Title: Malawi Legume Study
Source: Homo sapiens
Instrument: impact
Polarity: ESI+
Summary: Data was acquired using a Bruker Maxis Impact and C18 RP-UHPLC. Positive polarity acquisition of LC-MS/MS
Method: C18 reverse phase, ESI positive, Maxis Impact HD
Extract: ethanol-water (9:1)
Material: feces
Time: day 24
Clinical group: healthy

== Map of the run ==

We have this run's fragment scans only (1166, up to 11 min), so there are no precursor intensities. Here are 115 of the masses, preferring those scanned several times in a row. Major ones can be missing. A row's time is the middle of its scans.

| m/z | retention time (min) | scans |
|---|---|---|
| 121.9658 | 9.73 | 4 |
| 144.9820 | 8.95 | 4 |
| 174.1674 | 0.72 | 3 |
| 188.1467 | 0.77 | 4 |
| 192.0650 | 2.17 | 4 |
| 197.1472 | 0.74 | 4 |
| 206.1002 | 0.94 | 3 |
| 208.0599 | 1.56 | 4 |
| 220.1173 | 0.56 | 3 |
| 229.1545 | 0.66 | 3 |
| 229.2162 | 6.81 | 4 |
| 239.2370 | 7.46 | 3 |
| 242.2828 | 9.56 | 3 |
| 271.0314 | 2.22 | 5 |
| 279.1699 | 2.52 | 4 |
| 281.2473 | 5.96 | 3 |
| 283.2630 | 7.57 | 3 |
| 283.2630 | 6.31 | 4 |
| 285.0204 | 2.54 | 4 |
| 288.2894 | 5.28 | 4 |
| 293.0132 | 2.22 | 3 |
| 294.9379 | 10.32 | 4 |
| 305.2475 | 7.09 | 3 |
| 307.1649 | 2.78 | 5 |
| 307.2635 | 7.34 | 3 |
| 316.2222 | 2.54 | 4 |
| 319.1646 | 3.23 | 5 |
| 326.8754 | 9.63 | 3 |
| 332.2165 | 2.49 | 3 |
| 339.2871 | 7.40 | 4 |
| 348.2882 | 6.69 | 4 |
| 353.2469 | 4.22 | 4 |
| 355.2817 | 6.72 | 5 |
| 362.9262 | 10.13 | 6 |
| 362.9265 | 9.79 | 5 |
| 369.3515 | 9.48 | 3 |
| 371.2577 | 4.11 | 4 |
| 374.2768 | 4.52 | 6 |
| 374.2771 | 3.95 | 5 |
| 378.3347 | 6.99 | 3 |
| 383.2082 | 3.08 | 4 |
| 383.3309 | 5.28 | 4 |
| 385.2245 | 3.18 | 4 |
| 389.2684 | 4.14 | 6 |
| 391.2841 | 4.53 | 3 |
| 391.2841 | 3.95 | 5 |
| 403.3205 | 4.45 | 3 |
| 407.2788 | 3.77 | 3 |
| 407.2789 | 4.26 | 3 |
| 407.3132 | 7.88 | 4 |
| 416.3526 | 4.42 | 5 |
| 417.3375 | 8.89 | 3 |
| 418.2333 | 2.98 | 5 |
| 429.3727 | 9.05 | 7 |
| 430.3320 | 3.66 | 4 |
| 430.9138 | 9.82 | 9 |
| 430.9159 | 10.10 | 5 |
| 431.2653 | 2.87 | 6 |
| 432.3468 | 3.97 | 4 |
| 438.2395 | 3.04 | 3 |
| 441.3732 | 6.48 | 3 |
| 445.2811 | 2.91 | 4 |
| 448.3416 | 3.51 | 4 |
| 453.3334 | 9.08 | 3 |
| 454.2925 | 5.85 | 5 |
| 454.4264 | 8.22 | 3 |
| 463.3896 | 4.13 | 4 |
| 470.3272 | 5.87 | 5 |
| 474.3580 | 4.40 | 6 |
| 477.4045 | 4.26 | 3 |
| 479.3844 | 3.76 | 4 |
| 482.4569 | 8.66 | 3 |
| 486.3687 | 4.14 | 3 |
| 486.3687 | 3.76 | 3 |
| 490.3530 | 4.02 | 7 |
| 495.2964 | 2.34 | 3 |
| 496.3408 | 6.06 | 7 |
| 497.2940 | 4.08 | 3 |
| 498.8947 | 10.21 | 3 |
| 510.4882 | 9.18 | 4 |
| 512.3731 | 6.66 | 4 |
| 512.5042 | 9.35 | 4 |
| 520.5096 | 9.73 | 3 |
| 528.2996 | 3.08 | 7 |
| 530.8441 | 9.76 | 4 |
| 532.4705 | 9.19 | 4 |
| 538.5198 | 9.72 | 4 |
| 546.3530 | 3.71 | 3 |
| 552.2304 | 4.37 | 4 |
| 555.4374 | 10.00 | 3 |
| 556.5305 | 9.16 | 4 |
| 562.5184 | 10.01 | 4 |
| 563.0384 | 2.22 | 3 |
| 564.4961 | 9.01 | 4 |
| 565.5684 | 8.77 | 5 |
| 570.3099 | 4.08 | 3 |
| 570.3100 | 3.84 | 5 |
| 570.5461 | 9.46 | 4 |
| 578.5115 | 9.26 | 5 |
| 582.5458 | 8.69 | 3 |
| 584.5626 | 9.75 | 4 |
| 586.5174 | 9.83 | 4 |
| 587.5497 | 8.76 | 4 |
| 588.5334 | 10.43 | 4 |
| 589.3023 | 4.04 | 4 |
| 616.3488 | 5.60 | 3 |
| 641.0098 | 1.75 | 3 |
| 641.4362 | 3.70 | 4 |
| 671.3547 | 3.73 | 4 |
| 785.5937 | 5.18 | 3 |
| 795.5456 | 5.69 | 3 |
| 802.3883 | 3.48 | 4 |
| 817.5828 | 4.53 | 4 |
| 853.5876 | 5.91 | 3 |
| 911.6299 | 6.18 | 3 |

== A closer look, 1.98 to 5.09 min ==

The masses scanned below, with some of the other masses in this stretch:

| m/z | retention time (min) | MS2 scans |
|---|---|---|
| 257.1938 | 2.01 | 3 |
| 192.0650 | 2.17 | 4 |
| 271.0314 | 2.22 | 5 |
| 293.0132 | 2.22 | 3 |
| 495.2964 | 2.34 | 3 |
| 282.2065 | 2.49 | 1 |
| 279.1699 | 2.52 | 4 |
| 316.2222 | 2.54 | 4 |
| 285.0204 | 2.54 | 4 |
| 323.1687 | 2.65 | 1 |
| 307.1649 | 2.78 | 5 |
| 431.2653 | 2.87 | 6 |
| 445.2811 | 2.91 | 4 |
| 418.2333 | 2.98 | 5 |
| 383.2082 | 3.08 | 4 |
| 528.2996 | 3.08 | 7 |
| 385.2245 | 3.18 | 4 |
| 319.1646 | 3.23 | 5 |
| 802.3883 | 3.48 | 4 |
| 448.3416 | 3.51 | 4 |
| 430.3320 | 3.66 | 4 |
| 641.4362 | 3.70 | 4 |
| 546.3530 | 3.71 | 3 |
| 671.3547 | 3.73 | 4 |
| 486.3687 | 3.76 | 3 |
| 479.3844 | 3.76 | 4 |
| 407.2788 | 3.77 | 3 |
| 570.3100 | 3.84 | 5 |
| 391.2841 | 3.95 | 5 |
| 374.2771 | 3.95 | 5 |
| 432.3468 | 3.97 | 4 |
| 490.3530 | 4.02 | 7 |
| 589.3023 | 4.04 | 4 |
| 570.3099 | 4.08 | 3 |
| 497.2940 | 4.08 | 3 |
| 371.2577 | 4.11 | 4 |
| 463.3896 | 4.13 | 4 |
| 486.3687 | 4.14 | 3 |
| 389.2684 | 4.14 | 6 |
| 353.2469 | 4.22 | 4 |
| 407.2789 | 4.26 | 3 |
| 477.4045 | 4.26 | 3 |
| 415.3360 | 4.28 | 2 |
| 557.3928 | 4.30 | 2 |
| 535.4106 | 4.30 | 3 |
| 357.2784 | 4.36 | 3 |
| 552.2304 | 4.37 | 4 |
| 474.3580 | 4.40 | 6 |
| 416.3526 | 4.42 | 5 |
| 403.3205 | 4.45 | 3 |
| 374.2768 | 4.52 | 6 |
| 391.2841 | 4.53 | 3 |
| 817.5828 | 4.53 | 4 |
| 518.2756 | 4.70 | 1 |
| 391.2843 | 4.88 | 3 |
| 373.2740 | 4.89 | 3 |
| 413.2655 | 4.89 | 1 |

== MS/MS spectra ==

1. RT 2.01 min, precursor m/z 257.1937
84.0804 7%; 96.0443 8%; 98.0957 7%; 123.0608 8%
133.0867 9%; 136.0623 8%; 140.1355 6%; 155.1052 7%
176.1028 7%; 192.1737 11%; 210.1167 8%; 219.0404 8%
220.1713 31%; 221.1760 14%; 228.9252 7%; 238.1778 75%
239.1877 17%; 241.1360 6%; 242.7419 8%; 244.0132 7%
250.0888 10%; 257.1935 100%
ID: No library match. No formula scored well.

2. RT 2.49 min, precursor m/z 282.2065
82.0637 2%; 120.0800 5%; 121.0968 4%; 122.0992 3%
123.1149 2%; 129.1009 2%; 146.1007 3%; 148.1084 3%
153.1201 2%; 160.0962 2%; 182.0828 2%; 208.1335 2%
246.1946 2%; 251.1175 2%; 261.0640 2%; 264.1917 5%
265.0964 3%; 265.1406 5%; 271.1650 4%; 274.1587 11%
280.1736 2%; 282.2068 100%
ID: Tentative composition C16H28NO3+.

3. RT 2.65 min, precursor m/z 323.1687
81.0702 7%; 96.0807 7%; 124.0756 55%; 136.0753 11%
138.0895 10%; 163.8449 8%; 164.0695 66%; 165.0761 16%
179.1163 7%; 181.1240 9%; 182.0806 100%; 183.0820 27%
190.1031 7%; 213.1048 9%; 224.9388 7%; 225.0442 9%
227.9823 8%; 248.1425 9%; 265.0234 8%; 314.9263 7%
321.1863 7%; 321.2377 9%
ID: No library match. No formula scored well. Small ions: 165.0761 C6H13O5+, 124.0756 C7H10NO+, 96.0807 C6H10N+, 81.0702 C6H9+.

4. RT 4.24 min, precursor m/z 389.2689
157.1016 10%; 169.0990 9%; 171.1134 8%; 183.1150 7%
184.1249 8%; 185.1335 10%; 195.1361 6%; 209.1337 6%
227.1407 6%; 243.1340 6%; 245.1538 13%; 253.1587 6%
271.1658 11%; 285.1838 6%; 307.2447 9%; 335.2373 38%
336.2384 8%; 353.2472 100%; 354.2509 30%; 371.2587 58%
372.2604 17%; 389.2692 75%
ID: Composition C24H37O4+; not identified further. Confidence 0.96. Likely class: Steroids and steroid derivatives. This scan alone may not settle the call.
Structure candidates for C24H36O4 [M+H]+, most likely first:
  3,12-Diketocholanic acid, CC(CCC(=O)O)C1CCC2C3CCC4CC(=O)CCC4(C)C3CC(=O)C12C (0.10)
  not listed (0.90)
Peaks:
  389.2692 = C24H37O4+ precursor
  371.2587 = C24H35O3+ (loss of H2O)
  353.2472 = C24H33O2+ (loss of 2 H2O)
  335.2373 = C24H31O+ (loss of 3 H2O)
  245.1538 = C16H21O2+ (loss of C8H16O2)
  185.1335 = C14H17+
  157.1016 = C12H13+

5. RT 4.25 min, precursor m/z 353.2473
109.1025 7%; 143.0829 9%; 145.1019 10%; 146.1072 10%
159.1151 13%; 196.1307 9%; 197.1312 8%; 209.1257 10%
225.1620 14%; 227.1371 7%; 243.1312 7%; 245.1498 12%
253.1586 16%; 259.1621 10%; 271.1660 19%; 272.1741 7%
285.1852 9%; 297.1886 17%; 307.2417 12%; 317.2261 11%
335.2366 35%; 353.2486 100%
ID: Composition C24H33O2+; not identified further. May be an in-source fragment.

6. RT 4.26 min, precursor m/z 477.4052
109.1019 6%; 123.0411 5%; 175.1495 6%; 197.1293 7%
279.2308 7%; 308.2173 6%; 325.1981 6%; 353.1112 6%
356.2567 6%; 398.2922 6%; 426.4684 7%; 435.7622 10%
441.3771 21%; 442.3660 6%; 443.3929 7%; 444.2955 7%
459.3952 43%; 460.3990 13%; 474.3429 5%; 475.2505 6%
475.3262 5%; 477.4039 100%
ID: C29H53N2O3+; most likely C29H52N2O3 as [M+H]+. No structure assigned.

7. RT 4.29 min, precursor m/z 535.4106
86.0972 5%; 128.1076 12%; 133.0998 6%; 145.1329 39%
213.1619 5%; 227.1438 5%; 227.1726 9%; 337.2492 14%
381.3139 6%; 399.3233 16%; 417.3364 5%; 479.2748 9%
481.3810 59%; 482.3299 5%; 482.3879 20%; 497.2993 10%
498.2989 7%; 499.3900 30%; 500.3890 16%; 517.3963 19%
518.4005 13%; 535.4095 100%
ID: C31H55N2O5+; most likely C31H54N2O5 as [M+H]+. No structure assigned. Confidence 0.80. Likely class: Steroids and steroid derivatives.
Peaks:
  535.4095 = C31H55N2O5+ precursor
  499.3900 = C31H51N2O3+ (loss of 2 H2O)
  482.3879 = C31H50N2O2+•
  481.3810 = C31H49N2O2+ (loss of 3 H2O)
  417.3364 = C27H45O3+ (loss of C4H10N2O2)
  399.3233 = C22H43N2O4+ (loss of C9H12O)
  337.2492 = C19H33N2O3+ (loss of C12H22O2)
  227.1438 = C16H19O+
  145.1329 = C7H17N2O+
  128.1076 = C7H14NO+
  86.0972 = C5H12N+

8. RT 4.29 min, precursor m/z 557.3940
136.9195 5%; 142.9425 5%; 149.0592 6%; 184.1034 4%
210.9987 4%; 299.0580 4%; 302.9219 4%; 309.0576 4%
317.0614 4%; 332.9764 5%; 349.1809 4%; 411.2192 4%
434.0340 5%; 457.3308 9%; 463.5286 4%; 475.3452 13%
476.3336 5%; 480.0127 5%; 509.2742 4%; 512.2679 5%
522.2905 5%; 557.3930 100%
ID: Elutes with scan 7, and the two masses fit one molecule, C31H54N2O5, as [M+H]+ there and [M+Na]+ here. So this ion is probably C31H54N2NaO5+.

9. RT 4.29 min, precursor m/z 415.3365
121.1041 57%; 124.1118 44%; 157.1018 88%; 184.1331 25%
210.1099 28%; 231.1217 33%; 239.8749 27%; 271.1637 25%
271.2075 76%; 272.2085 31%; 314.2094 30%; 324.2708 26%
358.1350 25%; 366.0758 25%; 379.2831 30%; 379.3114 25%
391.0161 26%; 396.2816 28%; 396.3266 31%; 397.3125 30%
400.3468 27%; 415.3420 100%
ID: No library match. No formula scored well. Small ions: 157.1018 C12H13+, 124.1118 C8H14N+.

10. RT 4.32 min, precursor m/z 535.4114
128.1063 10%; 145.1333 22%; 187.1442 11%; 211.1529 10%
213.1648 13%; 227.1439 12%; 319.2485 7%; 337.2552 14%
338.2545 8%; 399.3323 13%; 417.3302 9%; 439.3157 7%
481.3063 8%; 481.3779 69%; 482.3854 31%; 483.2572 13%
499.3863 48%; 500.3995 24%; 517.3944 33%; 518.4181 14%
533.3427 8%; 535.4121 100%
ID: C31H55N2O5+; most likely C31H54N2O5 as [M+H]+. No structure assigned. Confidence 0.74. Likely class: Steroids and steroid derivatives.
Structure candidates for C31H54N2O5 [M+H]+, most likely first:
  CC(=O)NCCCCCNC(=O)CCC(C)C1CCC2C3C(O)C(O)C4CC(O)CCC4(C)C3CCC12C (in silico) (0.11)
  CC(CCC(=O)NCCCN1CCOCC1)C1CCC2C3C(O)CC4CC(O)CCC4(C)C3CC(O)C12C (0.05)
  not listed (0.84)
Peaks:
  535.4121 = C31H55N2O5+ precursor
  500.3995 = C31H52N2O3+•
  482.3854 = C28H52NO5+ (loss of C3H3N)
  481.3779 = C31H49N2O2+ (loss of 3 H2O)
  439.3157 = C24H43N2O5+ (loss of C7H12)
  319.2485 = C17H35O5+
  227.1439 = C16H19O+
  213.1648 = C16H21+
  187.1442 = C9H19N2O2+
  145.1333 = C7H17N2O+
  128.1063 = C7H14NO+

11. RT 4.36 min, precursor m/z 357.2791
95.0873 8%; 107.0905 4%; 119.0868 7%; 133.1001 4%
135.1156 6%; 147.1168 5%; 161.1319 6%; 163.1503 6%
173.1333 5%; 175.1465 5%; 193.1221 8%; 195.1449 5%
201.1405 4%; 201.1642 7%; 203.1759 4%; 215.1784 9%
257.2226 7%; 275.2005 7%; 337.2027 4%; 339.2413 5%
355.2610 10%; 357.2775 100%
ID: Tentative composition C24H37O2+.

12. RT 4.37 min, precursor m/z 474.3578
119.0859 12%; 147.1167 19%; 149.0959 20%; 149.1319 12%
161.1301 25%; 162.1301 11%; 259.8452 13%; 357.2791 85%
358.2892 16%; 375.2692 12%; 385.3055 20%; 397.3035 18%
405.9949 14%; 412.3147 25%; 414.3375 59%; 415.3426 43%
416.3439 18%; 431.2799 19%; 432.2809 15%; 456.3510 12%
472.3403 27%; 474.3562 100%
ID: Composition C29H48NO4+; not identified further.

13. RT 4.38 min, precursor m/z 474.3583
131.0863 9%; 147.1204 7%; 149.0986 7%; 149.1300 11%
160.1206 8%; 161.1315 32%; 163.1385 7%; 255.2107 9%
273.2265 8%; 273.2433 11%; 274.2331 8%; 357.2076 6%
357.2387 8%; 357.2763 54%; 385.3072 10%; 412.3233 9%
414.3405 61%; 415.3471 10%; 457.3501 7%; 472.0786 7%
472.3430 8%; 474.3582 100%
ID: Tentative composition C29H48NO4+.

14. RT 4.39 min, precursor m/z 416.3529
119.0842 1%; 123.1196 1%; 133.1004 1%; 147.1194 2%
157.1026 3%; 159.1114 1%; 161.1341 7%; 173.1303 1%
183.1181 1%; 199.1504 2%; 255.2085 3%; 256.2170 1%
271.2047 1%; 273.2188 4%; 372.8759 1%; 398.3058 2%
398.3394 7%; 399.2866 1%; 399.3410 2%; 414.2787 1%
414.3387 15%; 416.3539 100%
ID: Composition C27H46NO2+; not identified further.

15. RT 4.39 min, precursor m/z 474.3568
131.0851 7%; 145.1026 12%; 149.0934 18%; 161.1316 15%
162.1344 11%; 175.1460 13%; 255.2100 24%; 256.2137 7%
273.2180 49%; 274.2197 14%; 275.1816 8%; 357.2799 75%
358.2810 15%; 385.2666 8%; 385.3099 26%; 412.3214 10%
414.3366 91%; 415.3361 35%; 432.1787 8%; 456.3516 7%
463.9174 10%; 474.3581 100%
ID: Tentative composition C29H48NO4+. Confidence 0.80. Likely class: Steroids and steroid derivatives.
Peaks:
  474.3581 = C29H48NO4+ precursor
  414.3366 = C27H44NO2+ (loss of C2H4O2)
  412.3214 = C27H42NO2+ (loss of C2H6O2)
  385.3099 = C26H41O2+ (loss of C3H7NO2)
  357.2799 = C24H37O2+ (loss of C5H11NO2)
  255.2100 = C19H27+
  161.1316 = C12H17+
  131.0851 = C10H11+

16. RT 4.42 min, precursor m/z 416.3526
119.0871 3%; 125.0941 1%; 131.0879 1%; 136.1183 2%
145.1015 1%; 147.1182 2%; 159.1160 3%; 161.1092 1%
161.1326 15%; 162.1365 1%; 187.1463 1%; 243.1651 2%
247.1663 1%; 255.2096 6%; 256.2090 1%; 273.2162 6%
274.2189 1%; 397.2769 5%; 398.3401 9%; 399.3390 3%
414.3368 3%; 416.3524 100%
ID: Composition C27H46NO2+; not identified further.

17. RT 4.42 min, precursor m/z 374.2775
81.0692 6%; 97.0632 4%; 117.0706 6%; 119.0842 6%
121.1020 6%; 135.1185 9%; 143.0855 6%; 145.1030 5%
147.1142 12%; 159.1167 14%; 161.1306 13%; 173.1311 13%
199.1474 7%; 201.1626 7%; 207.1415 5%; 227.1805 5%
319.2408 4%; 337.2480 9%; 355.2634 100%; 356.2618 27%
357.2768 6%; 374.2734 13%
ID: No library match. No formula scored well. Small ions: 159.1167 C12H15+, 143.0855 C11H11+, 117.0706 C9H9+.

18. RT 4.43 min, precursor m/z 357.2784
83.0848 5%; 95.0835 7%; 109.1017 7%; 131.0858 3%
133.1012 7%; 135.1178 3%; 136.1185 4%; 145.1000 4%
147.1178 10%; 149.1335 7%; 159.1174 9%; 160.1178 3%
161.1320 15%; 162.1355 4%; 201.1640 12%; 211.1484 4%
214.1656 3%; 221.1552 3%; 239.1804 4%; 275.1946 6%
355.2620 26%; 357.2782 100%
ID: Composition C24H37O2+; not identified further.

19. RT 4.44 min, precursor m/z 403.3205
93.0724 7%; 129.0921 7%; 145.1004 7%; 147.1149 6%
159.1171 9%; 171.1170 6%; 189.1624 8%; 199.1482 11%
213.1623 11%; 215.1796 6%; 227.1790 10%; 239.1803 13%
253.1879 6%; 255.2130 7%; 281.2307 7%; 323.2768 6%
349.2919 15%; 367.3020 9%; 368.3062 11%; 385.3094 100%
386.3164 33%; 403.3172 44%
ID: C26H43O3+; most likely C26H42O3 as [M+H]+. No structure assigned. This scan alone may not settle the call. Confidence 0.72.
Peaks:
  403.3172 = C26H43O3+ precursor
  385.3094 = C26H41O2+ (loss of H2O)
  368.3062 = C26H40O+•
  227.1790 = C17H23+ (loss of C9H20O3)
  215.1796 = C16H23+ (loss of C10H20O3)
  199.1482 = C15H19+
  171.1170 = C13H15+
  159.1171 = C12H15+
  145.1004 = C11H13+
  129.0921 = C7H13O2+

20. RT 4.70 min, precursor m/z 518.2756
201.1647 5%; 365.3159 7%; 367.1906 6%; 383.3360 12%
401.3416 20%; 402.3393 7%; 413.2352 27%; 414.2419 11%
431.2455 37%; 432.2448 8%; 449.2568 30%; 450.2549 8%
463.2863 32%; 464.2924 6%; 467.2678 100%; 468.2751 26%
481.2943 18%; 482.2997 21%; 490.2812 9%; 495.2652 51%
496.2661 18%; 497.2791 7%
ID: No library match. No formula scored well. Mass differences fit HCl to 482.2997.

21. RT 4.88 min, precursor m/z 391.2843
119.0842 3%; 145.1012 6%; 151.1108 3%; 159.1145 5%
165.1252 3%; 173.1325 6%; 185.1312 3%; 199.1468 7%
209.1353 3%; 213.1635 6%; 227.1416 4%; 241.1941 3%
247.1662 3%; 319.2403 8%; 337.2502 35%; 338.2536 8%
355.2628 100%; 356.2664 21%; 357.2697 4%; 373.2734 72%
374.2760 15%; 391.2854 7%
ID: Composition C24H39O4+; not identified further. Confidence 0.98. Likely class: Steroids and steroid derivatives. This scan alone may not settle the call.
Structure candidates, most likely first:
  3a,7k-chenodeoxy-cholic-acid, CC(CCC(=O)O)C1CCC2C3C(=O)CC4CC(O)CCC4(C)C3CCC12C as [M+H]+ (0.12)
  1alpha-Hydroxy-3-oxo-5beta-cholan-24-oic Acid, CC(CCC(=O)O)C1CCC2C3CCC4CC(=O)CC(O)C4(C)C3CCC12C as [M+H]+ (0.06)
  3beta-Hydroxy-11-oxo-5beta-cholan-24-oic Acid, CC(CCC(=O)O)C1CCC2C3CCC4CC(O)CCC4(C)C3C(=O)CC12C as [M+H]+ (0.05)
  CC(CCC(=O)O)C1CCC2C3C(O)CC4CC(O)CCC4(C)C3C(O)CC12C as [M+H-H2O]+ (0.04)
  6beta-Hydroxy-3-oxo-5beta-cholan-24-oic Acid, CC(CCC(=O)O)C1CCC2C3CC(O)C4CC(=O)CCC4(C)C3CCC12C as [M+H]+ (0.04)
  not listed (0.69)
Peaks:
  391.2854 = C24H39O4+ precursor
  373.2734 = C24H37O3+ (loss of H2O)
  355.2628 = C24H35O2+ (loss of 2 H2O)
  213.1635 = C16H21+ (loss of C8H18O4)
  173.1325 = C13H17+
  145.1012 = C11H13+

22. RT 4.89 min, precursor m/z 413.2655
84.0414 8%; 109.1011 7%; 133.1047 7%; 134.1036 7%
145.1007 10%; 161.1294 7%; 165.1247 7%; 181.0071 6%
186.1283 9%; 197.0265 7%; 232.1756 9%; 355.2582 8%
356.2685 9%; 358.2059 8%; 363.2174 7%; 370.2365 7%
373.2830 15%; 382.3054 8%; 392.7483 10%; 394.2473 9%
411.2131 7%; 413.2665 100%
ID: Composition C24H38NaO4+; not identified further. This ion alone may not settle the call.

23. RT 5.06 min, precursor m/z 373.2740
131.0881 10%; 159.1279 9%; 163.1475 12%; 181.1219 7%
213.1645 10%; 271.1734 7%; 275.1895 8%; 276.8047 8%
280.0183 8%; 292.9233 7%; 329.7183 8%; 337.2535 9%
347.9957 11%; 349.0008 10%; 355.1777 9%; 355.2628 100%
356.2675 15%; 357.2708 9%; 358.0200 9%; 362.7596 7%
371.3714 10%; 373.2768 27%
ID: C24H37O3+; most likely C24H36O3 as [M+H]+. No structure assigned. Confidence 0.78. Likely class: Steroids and steroid derivatives.
Peaks:
  373.2768 = C24H37O3+ precursor
  355.2628 = C24H35O2+ (loss of H2O)
  337.2535 = C24H33O+ (loss of 2 H2O)
  213.1645 = C16H21+ (loss of C8H16O3)
  181.1219 = C11H17O2+ (loss of C13H20O)
  163.1475 = C12H19+

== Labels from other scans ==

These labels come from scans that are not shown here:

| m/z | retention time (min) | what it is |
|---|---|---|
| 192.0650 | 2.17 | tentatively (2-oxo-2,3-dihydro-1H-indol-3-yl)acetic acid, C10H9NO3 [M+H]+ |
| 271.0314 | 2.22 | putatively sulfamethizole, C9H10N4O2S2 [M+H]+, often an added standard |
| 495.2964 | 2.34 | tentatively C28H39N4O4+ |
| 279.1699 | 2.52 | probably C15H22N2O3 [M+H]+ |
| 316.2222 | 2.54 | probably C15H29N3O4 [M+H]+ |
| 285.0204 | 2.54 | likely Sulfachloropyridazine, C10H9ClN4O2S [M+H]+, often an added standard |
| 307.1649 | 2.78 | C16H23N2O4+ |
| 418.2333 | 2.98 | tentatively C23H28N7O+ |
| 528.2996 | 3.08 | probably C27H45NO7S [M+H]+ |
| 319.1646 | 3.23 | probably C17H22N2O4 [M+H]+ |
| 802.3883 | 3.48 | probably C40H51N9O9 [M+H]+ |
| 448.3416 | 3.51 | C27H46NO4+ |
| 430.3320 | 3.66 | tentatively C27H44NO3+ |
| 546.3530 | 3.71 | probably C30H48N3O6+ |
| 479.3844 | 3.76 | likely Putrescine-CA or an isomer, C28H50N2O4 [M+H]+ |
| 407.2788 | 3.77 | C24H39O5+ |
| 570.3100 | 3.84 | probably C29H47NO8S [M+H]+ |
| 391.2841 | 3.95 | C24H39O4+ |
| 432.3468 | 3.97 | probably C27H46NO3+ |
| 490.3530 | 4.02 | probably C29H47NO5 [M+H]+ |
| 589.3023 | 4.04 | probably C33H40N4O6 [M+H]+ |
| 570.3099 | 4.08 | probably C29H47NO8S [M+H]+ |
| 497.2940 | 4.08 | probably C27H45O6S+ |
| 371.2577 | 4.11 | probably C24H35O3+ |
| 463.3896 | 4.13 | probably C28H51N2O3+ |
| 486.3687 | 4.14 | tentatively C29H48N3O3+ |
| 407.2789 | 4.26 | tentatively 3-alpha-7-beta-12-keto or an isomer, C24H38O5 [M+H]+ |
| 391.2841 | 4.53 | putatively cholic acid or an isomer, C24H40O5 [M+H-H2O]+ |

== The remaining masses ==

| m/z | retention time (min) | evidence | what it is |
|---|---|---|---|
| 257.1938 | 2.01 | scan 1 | unassigned |
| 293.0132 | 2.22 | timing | probably [M+Na]+ of the molecule that gives 271.0314 (putatively sulfamethizole), often an added standard |
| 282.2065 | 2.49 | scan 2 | tentatively C16H28NO3+ |
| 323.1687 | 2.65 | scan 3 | unassigned |
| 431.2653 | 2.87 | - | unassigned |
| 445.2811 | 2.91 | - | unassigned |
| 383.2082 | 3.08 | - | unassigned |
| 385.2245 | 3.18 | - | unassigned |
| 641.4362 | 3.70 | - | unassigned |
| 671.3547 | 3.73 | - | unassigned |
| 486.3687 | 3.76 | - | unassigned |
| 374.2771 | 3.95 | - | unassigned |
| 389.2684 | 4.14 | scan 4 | probably C24H37O4+ |
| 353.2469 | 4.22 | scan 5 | probably C24H33O2+ |
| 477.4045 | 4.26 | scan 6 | probably C29H52N2O3 [M+H]+ |
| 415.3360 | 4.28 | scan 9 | unassigned |
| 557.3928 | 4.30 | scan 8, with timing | probably [M+Na]+ of the molecule that gives 535.4106 (C31H54N2O5) |
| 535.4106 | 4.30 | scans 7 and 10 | probably C31H54N2O5 [M+H]+ |
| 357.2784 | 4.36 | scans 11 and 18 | tentatively C24H37O2+ |
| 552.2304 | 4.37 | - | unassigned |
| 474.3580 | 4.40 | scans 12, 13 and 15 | probably C29H48NO4+ |
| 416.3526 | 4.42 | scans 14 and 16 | probably C27H46NO2+ |
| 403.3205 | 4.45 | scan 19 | probably C26H42O3 [M+H]+ |
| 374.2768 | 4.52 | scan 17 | unassigned |
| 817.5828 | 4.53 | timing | probably [2M+H]+ of the molecule that gives 391.2841 (putatively cholic acid or an isomer) |
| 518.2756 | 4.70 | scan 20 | unassigned |
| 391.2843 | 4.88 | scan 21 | probably C24H39O4+ |
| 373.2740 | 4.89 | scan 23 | probably C24H36O3 [M+H]+ |
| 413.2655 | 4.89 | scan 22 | probably C24H38NaO4+ |

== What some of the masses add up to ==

- At 2.22 min, 2 masses probably come from one molecule, putatively sulfamethizole (C9H10N4O2S2), often an added standard: 271.0314 [M+H]+ and 293.0132 [M+Na]+.
- At 4.30 min, 2 masses probably come from one molecule, C31H54N2O5: 535.4106 [M+H]+ and 557.3928 [M+Na]+.
- At 4.53 min, 2 masses probably come from one molecule, putatively cholic acid or an isomer (C24H40O5): 391.2841 [M+H-H2O]+ and 817.5828 [2M+H]+.